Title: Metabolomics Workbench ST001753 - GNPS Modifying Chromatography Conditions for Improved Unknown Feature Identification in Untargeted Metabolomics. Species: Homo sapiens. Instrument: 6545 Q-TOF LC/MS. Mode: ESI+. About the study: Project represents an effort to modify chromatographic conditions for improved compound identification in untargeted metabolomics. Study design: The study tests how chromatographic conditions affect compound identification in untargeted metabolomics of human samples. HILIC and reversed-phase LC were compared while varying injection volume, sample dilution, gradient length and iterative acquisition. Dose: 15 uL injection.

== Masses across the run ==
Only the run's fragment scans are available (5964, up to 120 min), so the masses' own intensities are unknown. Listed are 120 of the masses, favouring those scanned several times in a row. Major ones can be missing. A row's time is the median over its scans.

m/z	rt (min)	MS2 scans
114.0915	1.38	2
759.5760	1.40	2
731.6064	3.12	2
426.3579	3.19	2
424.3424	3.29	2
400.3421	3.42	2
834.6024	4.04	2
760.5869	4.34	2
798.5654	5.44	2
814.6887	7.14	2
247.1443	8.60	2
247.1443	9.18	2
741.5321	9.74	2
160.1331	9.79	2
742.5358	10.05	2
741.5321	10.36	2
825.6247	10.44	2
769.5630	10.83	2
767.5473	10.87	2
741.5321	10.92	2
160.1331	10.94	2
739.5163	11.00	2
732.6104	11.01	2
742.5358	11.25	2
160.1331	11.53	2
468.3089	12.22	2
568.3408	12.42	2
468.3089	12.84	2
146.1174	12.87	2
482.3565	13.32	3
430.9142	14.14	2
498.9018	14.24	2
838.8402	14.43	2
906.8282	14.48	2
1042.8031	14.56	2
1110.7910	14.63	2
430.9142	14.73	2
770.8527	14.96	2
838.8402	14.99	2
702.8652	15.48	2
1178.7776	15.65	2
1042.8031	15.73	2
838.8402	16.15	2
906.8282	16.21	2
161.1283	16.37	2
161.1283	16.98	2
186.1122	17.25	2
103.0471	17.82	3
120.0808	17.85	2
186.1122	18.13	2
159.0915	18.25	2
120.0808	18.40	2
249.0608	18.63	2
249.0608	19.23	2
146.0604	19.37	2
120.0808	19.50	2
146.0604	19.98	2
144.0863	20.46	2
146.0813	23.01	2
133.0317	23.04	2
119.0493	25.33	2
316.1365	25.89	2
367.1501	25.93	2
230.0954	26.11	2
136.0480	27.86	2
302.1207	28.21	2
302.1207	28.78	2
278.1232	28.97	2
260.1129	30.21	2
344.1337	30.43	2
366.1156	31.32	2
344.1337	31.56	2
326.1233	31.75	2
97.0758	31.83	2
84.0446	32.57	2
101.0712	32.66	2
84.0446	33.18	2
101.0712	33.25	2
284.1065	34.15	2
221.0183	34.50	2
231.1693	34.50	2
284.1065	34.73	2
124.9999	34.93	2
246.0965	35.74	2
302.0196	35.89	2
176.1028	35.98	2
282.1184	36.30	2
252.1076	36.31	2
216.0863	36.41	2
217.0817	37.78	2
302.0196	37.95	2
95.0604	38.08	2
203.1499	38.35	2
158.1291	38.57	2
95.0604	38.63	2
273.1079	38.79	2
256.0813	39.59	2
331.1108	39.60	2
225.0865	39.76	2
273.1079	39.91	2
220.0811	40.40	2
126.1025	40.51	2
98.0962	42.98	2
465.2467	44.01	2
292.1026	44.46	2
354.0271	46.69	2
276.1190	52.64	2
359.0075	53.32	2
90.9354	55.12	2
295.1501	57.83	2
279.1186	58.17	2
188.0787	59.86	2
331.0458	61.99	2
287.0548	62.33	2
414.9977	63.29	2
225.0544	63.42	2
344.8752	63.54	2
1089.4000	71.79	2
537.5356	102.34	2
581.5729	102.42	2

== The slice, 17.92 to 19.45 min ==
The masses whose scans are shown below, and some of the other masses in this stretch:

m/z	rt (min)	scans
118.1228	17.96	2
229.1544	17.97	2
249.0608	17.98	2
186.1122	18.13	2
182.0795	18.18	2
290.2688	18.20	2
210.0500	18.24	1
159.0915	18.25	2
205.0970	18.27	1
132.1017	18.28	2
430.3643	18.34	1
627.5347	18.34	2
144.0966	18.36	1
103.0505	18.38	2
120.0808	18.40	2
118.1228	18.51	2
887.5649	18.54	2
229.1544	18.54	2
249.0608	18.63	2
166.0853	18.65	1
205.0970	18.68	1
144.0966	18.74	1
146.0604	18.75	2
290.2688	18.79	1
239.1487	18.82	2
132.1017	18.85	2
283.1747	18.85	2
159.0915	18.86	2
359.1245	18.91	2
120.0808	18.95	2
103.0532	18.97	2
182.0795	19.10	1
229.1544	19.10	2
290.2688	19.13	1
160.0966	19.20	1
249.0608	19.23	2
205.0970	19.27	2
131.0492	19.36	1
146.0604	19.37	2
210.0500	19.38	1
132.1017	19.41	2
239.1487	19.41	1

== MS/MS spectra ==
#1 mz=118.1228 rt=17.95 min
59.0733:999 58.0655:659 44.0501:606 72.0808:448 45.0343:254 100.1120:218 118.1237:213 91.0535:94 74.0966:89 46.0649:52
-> Likely N,N-Diethylethanolamine, CCN(CC)CCO (C6H15NO, [M+H]+). Likely class: Organonitrogen compounds.
Possible structures for C6H15NO [M+H]+ (probability):
N,N-Diethylethanolamine, CCN(CC)CCO, p=80%
none of these, p=20%
Peak formulas, by exact mass:
44.0501 = C2H6N+ (C4H10O lost)
45.0343 = C2H5O+ (C4H11N lost)
46.0649 = C2H8N+ (C4H8O lost)
58.0655 = C3H8N+ (C3H8O lost)
72.0808 = C4H10N+ (C2H6O lost)
74.0966 = C4H12N+ (C2H4O lost)
100.1120 = C6H14N+ (H2O lost)
118.1237 = C6H16NO+ precursor

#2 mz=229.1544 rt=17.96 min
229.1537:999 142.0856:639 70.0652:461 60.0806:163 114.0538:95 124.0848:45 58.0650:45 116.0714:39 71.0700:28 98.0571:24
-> [M]+ of C11H21N2O3; best candidate, uncertain: Tmap, CC(C(=O)N1CCCC1C(=O)[O-])[N+](C)(C)C. Likely class: Carboxylic acids and derivatives.
Possible structures for C11H20N2O3 [M]+ (probability):
Tmap, CC(C(=O)N1CCCC1C(=O)[O-])[N+](C)(C)C, p=69%
none of these, p=31%
Peak formulas, by exact mass:
58.0650 = C3H8N+
60.0806 = C3H10N+
70.0652 = C4H8N+
116.0714 = C5H10NO2+
142.0856 = C7H12NO2+ (C4H9NO lost)
229.1537 = C11H21N2O3+ precursor

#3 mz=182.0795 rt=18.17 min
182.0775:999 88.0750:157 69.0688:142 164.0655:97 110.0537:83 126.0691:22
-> The ion is C7H13NNaO3+. This ion alone may not settle the call.

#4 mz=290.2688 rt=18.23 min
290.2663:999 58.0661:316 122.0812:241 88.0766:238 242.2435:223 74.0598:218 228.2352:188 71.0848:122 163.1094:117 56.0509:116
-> By mass alone: 122.0812 C4H12NO3+, 74.0598 C3H8NO+, 71.0848 C5H11+. No confident formula. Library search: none.

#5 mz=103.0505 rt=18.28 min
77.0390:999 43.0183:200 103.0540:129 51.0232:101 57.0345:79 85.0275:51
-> By mass alone: 51.0232 C4H3+, 43.0183 C2H3O+. No confident formula. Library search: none.

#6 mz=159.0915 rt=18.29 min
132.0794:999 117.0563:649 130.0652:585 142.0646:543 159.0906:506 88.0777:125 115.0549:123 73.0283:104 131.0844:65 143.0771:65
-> Likely formula C10H10N2 ([M+H]+, ion C10H11N2+). This scan alone may not settle the call.
Peak formulas, by exact mass:
115.0549 = C9H7+ (CH4N2 lost)
117.0563 = C8H7N+•
130.0652 = C9H8N+ (CH3N lost)
142.0646 = C10H8N+ (NH3 lost)
159.0906 = C10H11N2+ precursor

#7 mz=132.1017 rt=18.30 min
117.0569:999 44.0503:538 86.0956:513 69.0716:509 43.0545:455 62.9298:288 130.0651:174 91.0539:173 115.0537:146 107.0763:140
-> [M+H]+ of C6H13NO2; probably Leucine, CC(C)CC(N)C(=O)O or a near isomer. Some main peaks are unassigned, so the spectrum may be mixed.

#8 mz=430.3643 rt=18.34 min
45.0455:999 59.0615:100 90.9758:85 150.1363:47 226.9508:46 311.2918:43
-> Formula candidates: C23H48N3O4+ 0.31. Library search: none.

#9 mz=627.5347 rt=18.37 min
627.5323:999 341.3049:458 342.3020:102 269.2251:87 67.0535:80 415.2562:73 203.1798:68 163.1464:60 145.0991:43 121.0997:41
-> Tentative composition C41H71O4+. Likely class: Glycerolipids.
Peak formulas, by exact mass:
67.0535 = C5H7+
203.1798 = C15H23+
269.2251 = C20H29+
341.3049 = C21H41O3+
627.5323 = C41H71O4+ precursor

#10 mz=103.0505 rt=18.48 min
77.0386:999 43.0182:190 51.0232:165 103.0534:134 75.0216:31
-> By mass alone: 51.0232 C4H3+, 43.0182 C2H3O+. No confident formula. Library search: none.

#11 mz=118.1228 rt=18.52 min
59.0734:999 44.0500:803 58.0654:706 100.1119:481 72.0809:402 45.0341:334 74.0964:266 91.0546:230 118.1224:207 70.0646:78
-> Likely N,N-Diethylethanolamine, CCN(CC)CCO (C6H15NO, [M+H]+). Likely class: Organonitrogen compounds.
Possible structures for C6H15NO [M+H]+ (probability):
N,N-Diethylethanolamine, CCN(CC)CCO, p=80%
none of these, p=20%
Peak formulas, by exact mass:
44.0500 = C2H6N+ (C4H10O lost)
45.0341 = C2H5O+ (C4H11N lost)
58.0654 = C3H8N+ (C3H8O lost)
70.0646 = C4H8N+
72.0809 = C4H10N+ (C2H6O lost)
74.0964 = C4H12N+ (C2H4O lost)
100.1119 = C6H14N+ (H2O lost)
118.1224 = C6H16NO+ precursor

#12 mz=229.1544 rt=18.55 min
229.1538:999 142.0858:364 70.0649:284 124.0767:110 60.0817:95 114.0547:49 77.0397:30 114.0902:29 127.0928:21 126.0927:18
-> [M]+ of C11H21N2O3; best candidate, uncertain: Tmap, CC(C(=O)N1CCCC1C(=O)[O-])[N+](C)(C)C. Likely class: Carboxylic acids and derivatives.
Possible structures for C11H20N2O3 [M]+ (probability):
Tmap, CC(C(=O)N1CCCC1C(=O)[O-])[N+](C)(C)C, p=69%
none of these, p=31%
Peak formulas, by exact mass:
60.0817 = C3H10N+
70.0649 = C4H8N+
114.0547 = C5H8NO2+
114.0902 = C6H12NO+
142.0858 = C7H12NO2+ (C4H9NO lost)
229.1538 = C11H21N2O3+ precursor

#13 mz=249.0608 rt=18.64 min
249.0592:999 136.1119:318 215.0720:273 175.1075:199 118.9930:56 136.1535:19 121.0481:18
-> Mass differences fit H2S to 215.0720. No confident formula. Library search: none.

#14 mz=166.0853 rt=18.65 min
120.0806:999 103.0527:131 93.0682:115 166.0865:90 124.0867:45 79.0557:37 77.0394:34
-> Tentative composition C9H12NO2+. This scan alone may not settle the call.
Possible structures for C9H11NO2 [M+H]+ (probability):
Phenylalanine, NC(Cc1ccccc1)C(=O)O, p=31%
none of these, p=69%
Peak formulas, by exact mass:
120.0806 = C8H10N+ (CH2O2 lost)
166.0865 = C9H12NO2+ precursor

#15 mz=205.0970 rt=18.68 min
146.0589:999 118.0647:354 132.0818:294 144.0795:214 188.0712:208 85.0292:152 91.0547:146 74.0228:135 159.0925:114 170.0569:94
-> C11H12N2O2, seen as [M+H]+. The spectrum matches Tryptophan, NC(Cc1c[nH]c2ccccc12)C(=O)O (MSI level 2). Belongs to Organoheterocyclic compounds / Indoles and derivatives.
Peak formulas, by exact mass:
74.0228 = C2H4NO2+
91.0547 = C7H7+
118.0647 = C8H8N+ (*c1c[nH]c2ccccc12)
159.0925 = C10H11N2+ tryptophan immonium
188.0712 = C11H10NO2+ (NH3 lost)

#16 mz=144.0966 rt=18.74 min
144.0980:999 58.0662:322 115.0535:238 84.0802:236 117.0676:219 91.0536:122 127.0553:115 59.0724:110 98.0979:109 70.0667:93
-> No confident formula. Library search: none.

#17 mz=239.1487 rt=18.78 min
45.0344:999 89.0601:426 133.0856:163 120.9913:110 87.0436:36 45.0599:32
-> [M+H]+ of C10H22O6; probably pentaethylene glycol, OCCOCCOCCOCCOCCO or a near isomer. Likely class: Organooxygen compounds.
Possible structures for C10H22O6 [M+H]+ (probability):
pentaethylene glycol, OCCOCCOCCOCCOCCO, p=38%
none of these, p=62%
Peak formulas, by exact mass:
45.0344 = C2H5O+
89.0601 = C4H9O2+
133.0856 = C6H13O3+

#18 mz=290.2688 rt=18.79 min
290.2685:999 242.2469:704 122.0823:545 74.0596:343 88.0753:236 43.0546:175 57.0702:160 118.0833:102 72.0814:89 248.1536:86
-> Tentatively N,N-bis(2-hydroxyethyl)dodecan-1-amine oxide, CCCCCCCCCCCC[N+]([O-])(CCO)CCO or a related isomer (C16H35NO3, [M+H]+). Likely class: Organonitrogen compounds.
Possible structures for C16H35NO3 [M+H]+ (probability):
N,N-bis(2-hydroxyethyl)dodecan-1-amine oxide, CCCCCCCCCCCC[N+]([O-])(CCO)CCO, p=30%
none of these, p=70%
Peak formulas, by exact mass:
43.0546 = C3H7+
57.0702 = C4H9+
72.0814 = C4H10N+
74.0596 = C3H8NO+
88.0753 = C4H10NO+
242.2469 = C15H32NO+ (CH4O2 lost)
290.2685 = C16H36NO3+ precursor

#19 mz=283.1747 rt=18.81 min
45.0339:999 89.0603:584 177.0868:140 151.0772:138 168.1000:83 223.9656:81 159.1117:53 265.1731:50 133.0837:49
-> Tentative composition C12H27O7+. This ion alone may not settle the call.
Peak formulas, by exact mass:
45.0339 = C2H5O+
89.0603 = C4H9O2+

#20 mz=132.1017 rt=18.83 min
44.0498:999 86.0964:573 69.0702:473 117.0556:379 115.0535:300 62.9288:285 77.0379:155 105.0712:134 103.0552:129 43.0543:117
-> [M+H]+ of C6H13NO2; probably Leucine, CC(C)CC(N)C(=O)O or a near isomer. Likely class: Carboxylic acids and derivatives.
Peak formulas, by exact mass:
43.0543 = C3H7+ (C3H7NO2 lost)
44.0498 = C2H6N+ (C4H8O2 lost)
69.0702 = C5H9+ (CH5NO2 lost)
86.0964 = C5H12N+ (CH2O2 lost)

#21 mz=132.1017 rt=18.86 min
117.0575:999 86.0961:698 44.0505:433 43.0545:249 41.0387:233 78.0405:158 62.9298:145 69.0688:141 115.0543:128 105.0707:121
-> The ion is C6H14NO2+. This scan alone may not settle the call.

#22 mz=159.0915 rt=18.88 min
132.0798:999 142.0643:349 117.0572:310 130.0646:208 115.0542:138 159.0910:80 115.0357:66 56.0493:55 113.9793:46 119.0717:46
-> Likely formula C10H10N2 ([M+H]+, ion C10H11N2+).
Possible structures for C10H10N2 [M+H]+ (probability):
1,2,3,4-tetrahydropyrrolo[2,3-b]indole, c1ccc2c3c([nH]c2c1)NCC3, p=15%
none of these, p=85%
Peak formulas, by exact mass:
56.0493 = C3H6N+
115.0542 = C9H7+ (CH4N2 lost)
117.0572 = C8H7N+•
130.0646 = C9H8N+ (CH3N lost)
132.0798 = C9H10N+ (HCN lost)
142.0643 = C10H8N+ (NH3 lost)
159.0910 = C10H11N2+ precursor

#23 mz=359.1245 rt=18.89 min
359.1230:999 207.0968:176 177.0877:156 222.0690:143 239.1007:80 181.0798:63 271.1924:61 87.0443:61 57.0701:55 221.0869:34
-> By mass alone: 87.0443 C4H7O2+, 57.0701 C4H9+. No confident formula. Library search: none.

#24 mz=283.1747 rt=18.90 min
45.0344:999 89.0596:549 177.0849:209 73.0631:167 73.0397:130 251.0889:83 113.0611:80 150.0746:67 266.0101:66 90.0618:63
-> [M+H]+ of C12H26O7; best candidate, uncertain: Hexaethylene glycol, OCCOCCOCCOCCOCCOCCO. Likely class: Organooxygen compounds. This scan alone may not settle the call.
Possible structures for C12H26O7 [M+H]+ (probability):
Hexaethylene glycol, OCCOCCOCCOCCOCCOCCO, p=61%
none of these, p=39%
Peak formulas, by exact mass:
45.0344 = C2H5O+
89.0596 = C4H9O2+

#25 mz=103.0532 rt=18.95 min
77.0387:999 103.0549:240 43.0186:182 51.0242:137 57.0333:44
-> By mass alone: 77.0387 C6H5+. No confident formula. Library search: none.

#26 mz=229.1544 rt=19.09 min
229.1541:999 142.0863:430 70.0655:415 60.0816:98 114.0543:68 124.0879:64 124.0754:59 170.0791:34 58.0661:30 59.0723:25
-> [M]+ of C11H21N2O3; best candidate, uncertain: Tmap, CC(C(=O)N1CCCC1C(=O)[O-])[N+](C)(C)C. Likely class: Carboxylic acids and derivatives.
Possible structures for C11H20N2O3 [M]+ (probability):
Tmap, CC(C(=O)N1CCCC1C(=O)[O-])[N+](C)(C)C, p=70%
none of these, p=30%
Peak formulas, by exact mass:
60.0816 = C3H10N+
70.0655 = C4H8N+
114.0543 = C5H8NO2+
124.0754 = C7H10NO+
142.0863 = C7H12NO2+ (C4H9NO lost)
229.1541 = C11H21N2O3+ precursor

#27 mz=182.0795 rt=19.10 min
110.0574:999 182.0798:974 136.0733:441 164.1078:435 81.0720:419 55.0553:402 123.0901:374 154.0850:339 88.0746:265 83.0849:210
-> The ion is C7H13NNaO3+. This ion alone may not settle the call.

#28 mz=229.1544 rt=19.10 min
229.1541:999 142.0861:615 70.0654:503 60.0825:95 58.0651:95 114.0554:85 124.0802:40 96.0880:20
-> [M]+ of C11H21N2O3; best candidate, uncertain: Tmap, CC(C(=O)N1CCCC1C(=O)[O-])[N+](C)(C)C. Likely class: Carboxylic acids and derivatives.
Possible structures for C11H20N2O3 [M]+ (probability):
Tmap, CC(C(=O)N1CCCC1C(=O)[O-])[N+](C)(C)C, p=70%
none of these, p=30%
Peak formulas, by exact mass:
58.0651 = C3H8N+
70.0654 = C4H8N+
114.0554 = C5H8NO2+
142.0861 = C7H12NO2+ (C4H9NO lost)
229.1541 = C11H21N2O3+ precursor

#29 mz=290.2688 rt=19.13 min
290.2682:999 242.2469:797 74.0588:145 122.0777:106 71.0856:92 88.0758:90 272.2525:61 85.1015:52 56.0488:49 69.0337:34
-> Tentatively N,N-bis(2-hydroxyethyl)dodecan-1-amine oxide, CCCCCCCCCCCC[N+]([O-])(CCO)CCO or a related isomer (C16H35NO3, [M+H]+). Likely class: Organonitrogen compounds.
Possible structures for C16H35NO3 [M+H]+ (probability):
N,N-bis(2-hydroxyethyl)dodecan-1-amine oxide, CCCCCCCCCCCC[N+]([O-])(CCO)CCO, p=30%
none of these, p=70%
Peak formulas, by exact mass:
56.0488 = C3H6N+
69.0337 = C4H5O+
71.0856 = C5H11+
85.1015 = C6H13+
88.0758 = C4H10NO+
242.2469 = C15H32NO+ (CH4O2 lost)
290.2682 = C16H36NO3+ precursor

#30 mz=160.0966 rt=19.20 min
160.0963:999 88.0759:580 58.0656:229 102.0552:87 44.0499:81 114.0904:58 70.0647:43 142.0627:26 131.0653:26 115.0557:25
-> Likely Betonicine, C[N+]1(C)CC(O)CC1C(=O)[O-] (C7H13NO3, [M+H]+).
Possible structures (probability):
Betonicine, C[N+]1(C)CC(O)CC1C(=O)[O-] as [M+H]+, p=83%
4-methyl-1,4-oxazepane-6-carboxylic acid, CN1CCOCC(C(=O)O)C1 as [M+H]+, p=5%
4-hydroxy-1,1-dimethyl-3-pyrrolidin-1-iumcarboxylic acid, C[N+]1(C)CC(O)C(C(=O)O)C1 as [M]+, p=4%
none of these, p=8%
Peak formulas, by exact mass:
44.0499 = C2H6N+
58.0656 = C3H8N+ dimethyliminium
70.0647 = C4H8N+ pyrrolinium (proline/pyrrolidine immonium)
88.0759 = C4H10NO+ (C3H4O2 lost)
102.0552 = C4H8NO2+ (C3H6O lost)
114.0904 = C6H12NO+ (CH2O2 lost)
160.0963 = C7H14NO3+ precursor

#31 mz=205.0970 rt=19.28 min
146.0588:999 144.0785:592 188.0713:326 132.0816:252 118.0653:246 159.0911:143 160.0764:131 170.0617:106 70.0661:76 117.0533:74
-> The ion is C11H13N2O2+. This scan alone may not settle the call.

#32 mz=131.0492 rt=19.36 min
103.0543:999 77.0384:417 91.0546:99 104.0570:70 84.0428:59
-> The ion is C9H7O+.
Peak formulas, by exact mass:
77.0384 = C6H5+ (C3H2O lost)
103.0543 = C8H7+ (CO lost)

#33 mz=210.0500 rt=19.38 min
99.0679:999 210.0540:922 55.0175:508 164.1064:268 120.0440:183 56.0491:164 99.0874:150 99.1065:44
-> By mass alone: 56.0491 C3H6N+, 55.0175 C3H3O+. No confident formula. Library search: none.

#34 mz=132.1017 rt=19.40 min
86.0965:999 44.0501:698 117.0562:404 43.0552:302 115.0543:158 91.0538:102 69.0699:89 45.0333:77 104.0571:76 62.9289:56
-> [M+H]+ of C6H13NO2; probably Leucine, CC(C)CC(N)C(=O)O or a near isomer. Likely class: Carboxylic acids and derivatives.
Peak formulas, by exact mass:
43.0552 = C3H7+ (C3H7NO2 lost)
44.0501 = C2H6N+ (C4H8O2 lost)
45.0333 = C2H5O+ (C4H9NO lost)
69.0699 = C5H9+ (CH5NO2 lost)
86.0965 = C5H12N+ (CH2O2 lost)

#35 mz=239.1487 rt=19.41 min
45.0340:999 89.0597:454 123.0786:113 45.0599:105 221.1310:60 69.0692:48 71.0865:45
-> Likely pentaethylene glycol, OCCOCCOCCOCCOCCO (C10H22O6, [M+H]+). Likely class: Organooxygen compounds.
Possible structures for C10H22O6 [M+H]+ (probability):
pentaethylene glycol, OCCOCCOCCOCCOCCO, p=76%
none of these, p=24%
Peak formulas, by exact mass:
45.0340 = C2H5O+
69.0692 = C5H9+
89.0597 = C4H9O2+ (*CCOCCO)

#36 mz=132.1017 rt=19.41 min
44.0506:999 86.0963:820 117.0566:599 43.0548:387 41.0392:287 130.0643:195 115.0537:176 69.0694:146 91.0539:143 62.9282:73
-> [M+H]+ of C6H13NO2; probably Leucine, CC(C)CC(N)C(=O)O or a near isomer.

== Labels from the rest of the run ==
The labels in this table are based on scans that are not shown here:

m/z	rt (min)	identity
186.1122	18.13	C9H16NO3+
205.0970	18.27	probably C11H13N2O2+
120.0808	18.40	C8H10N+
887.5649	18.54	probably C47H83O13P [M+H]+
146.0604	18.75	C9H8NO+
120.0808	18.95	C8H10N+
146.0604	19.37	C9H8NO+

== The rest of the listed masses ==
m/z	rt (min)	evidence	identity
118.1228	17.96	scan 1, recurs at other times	likely N,N-Diethylethanolamine, C6H15NO [M+H]+, usually a lab contaminant (perhaps background, or a peak's tail)
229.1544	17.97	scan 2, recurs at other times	tentatively Tmap, C11H21N2O3 [M]+ (perhaps background, or a peak's tail)
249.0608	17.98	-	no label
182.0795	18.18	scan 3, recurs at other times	probably C7H13NNaO3+ (perhaps background, or a peak's tail)
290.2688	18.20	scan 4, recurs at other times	no label (perhaps background, or a peak's tail)
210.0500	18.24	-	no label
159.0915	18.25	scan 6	probably C10H10N2 [M+H]+
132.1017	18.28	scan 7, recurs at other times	likely Leucine or an isomer, C6H13NO2 [M+H]+ (the spectrum may be mixed) (perhaps background, or a peak's tail)
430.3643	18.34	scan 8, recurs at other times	no label (perhaps background, or a peak's tail)
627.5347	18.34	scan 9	tentatively C41H71O4+
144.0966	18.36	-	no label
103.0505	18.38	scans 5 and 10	no label
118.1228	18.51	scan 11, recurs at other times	likely N,N-Diethylethanolamine, C6H15NO [M+H]+, usually a lab contaminant (perhaps background, or a peak's tail)
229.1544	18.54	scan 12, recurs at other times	tentatively Tmap, C11H21N2O3 [M]+ (perhaps background, or a peak's tail)
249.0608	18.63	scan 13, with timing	probably [M+2Na-H]+ of the molecule that gives 205.0970 (putatively Tryptophan)
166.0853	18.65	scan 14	tentatively C9H12NO2+
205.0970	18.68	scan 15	putatively Tryptophan, C11H12N2O2 [M+H]+
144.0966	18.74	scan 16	no label
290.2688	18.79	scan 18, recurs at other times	tentatively N,N-bis(2-hydroxyethyl)dodecan-1-amine oxide or an isomer, C16H35NO3 [M+H]+, usually a lab contaminant (perhaps background, or a peak's tail)
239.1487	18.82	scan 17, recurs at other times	likely pentaethylene glycol or an isomer, C10H22O6 [M+H]+, usually a lab contaminant (perhaps background, or a peak's tail)
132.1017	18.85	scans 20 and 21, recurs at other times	likely Leucine or an isomer, C6H13NO2 [M+H]+ (perhaps background, or a peak's tail)
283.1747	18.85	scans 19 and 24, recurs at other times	tentatively Hexaethylene glycol, C12H26O7 [M+H]+, usually a lab contaminant (perhaps background, or a peak's tail)
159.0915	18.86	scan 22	probably C10H10N2 [M+H]+
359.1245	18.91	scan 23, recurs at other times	no label (perhaps background, or a peak's tail)
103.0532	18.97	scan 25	no label
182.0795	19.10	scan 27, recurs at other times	probably C7H13NNaO3+ (perhaps background, or a peak's tail)
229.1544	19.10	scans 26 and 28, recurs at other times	tentatively Tmap, C11H21N2O3 [M]+ (perhaps background, or a peak's tail)
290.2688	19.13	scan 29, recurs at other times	tentatively N,N-bis(2-hydroxyethyl)dodecan-1-amine oxide or an isomer, C16H35NO3 [M+H]+, usually a lab contaminant (perhaps background, or a peak's tail)
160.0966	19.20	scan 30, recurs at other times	likely Betonicine, C7H13NO3 [M+H]+ (perhaps background, or a peak's tail)
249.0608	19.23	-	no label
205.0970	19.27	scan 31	probably C11H13N2O2+
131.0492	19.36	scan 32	C9H7O+
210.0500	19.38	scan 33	no label
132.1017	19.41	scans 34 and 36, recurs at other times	likely Leucine or an isomer, C6H13NO2 [M+H]+ (perhaps background, or a peak's tail)
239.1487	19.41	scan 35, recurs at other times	likely pentaethylene glycol, C10H22O6 [M+H]+, usually a lab contaminant (perhaps background, or a peak's tail)

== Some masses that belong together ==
- At 18.68 min, 2 masses probably come from one molecule, putatively Tryptophan (C11H12N2O2): 205.0970 [M+H]+ and 249.0608 [M+2Na-H]+.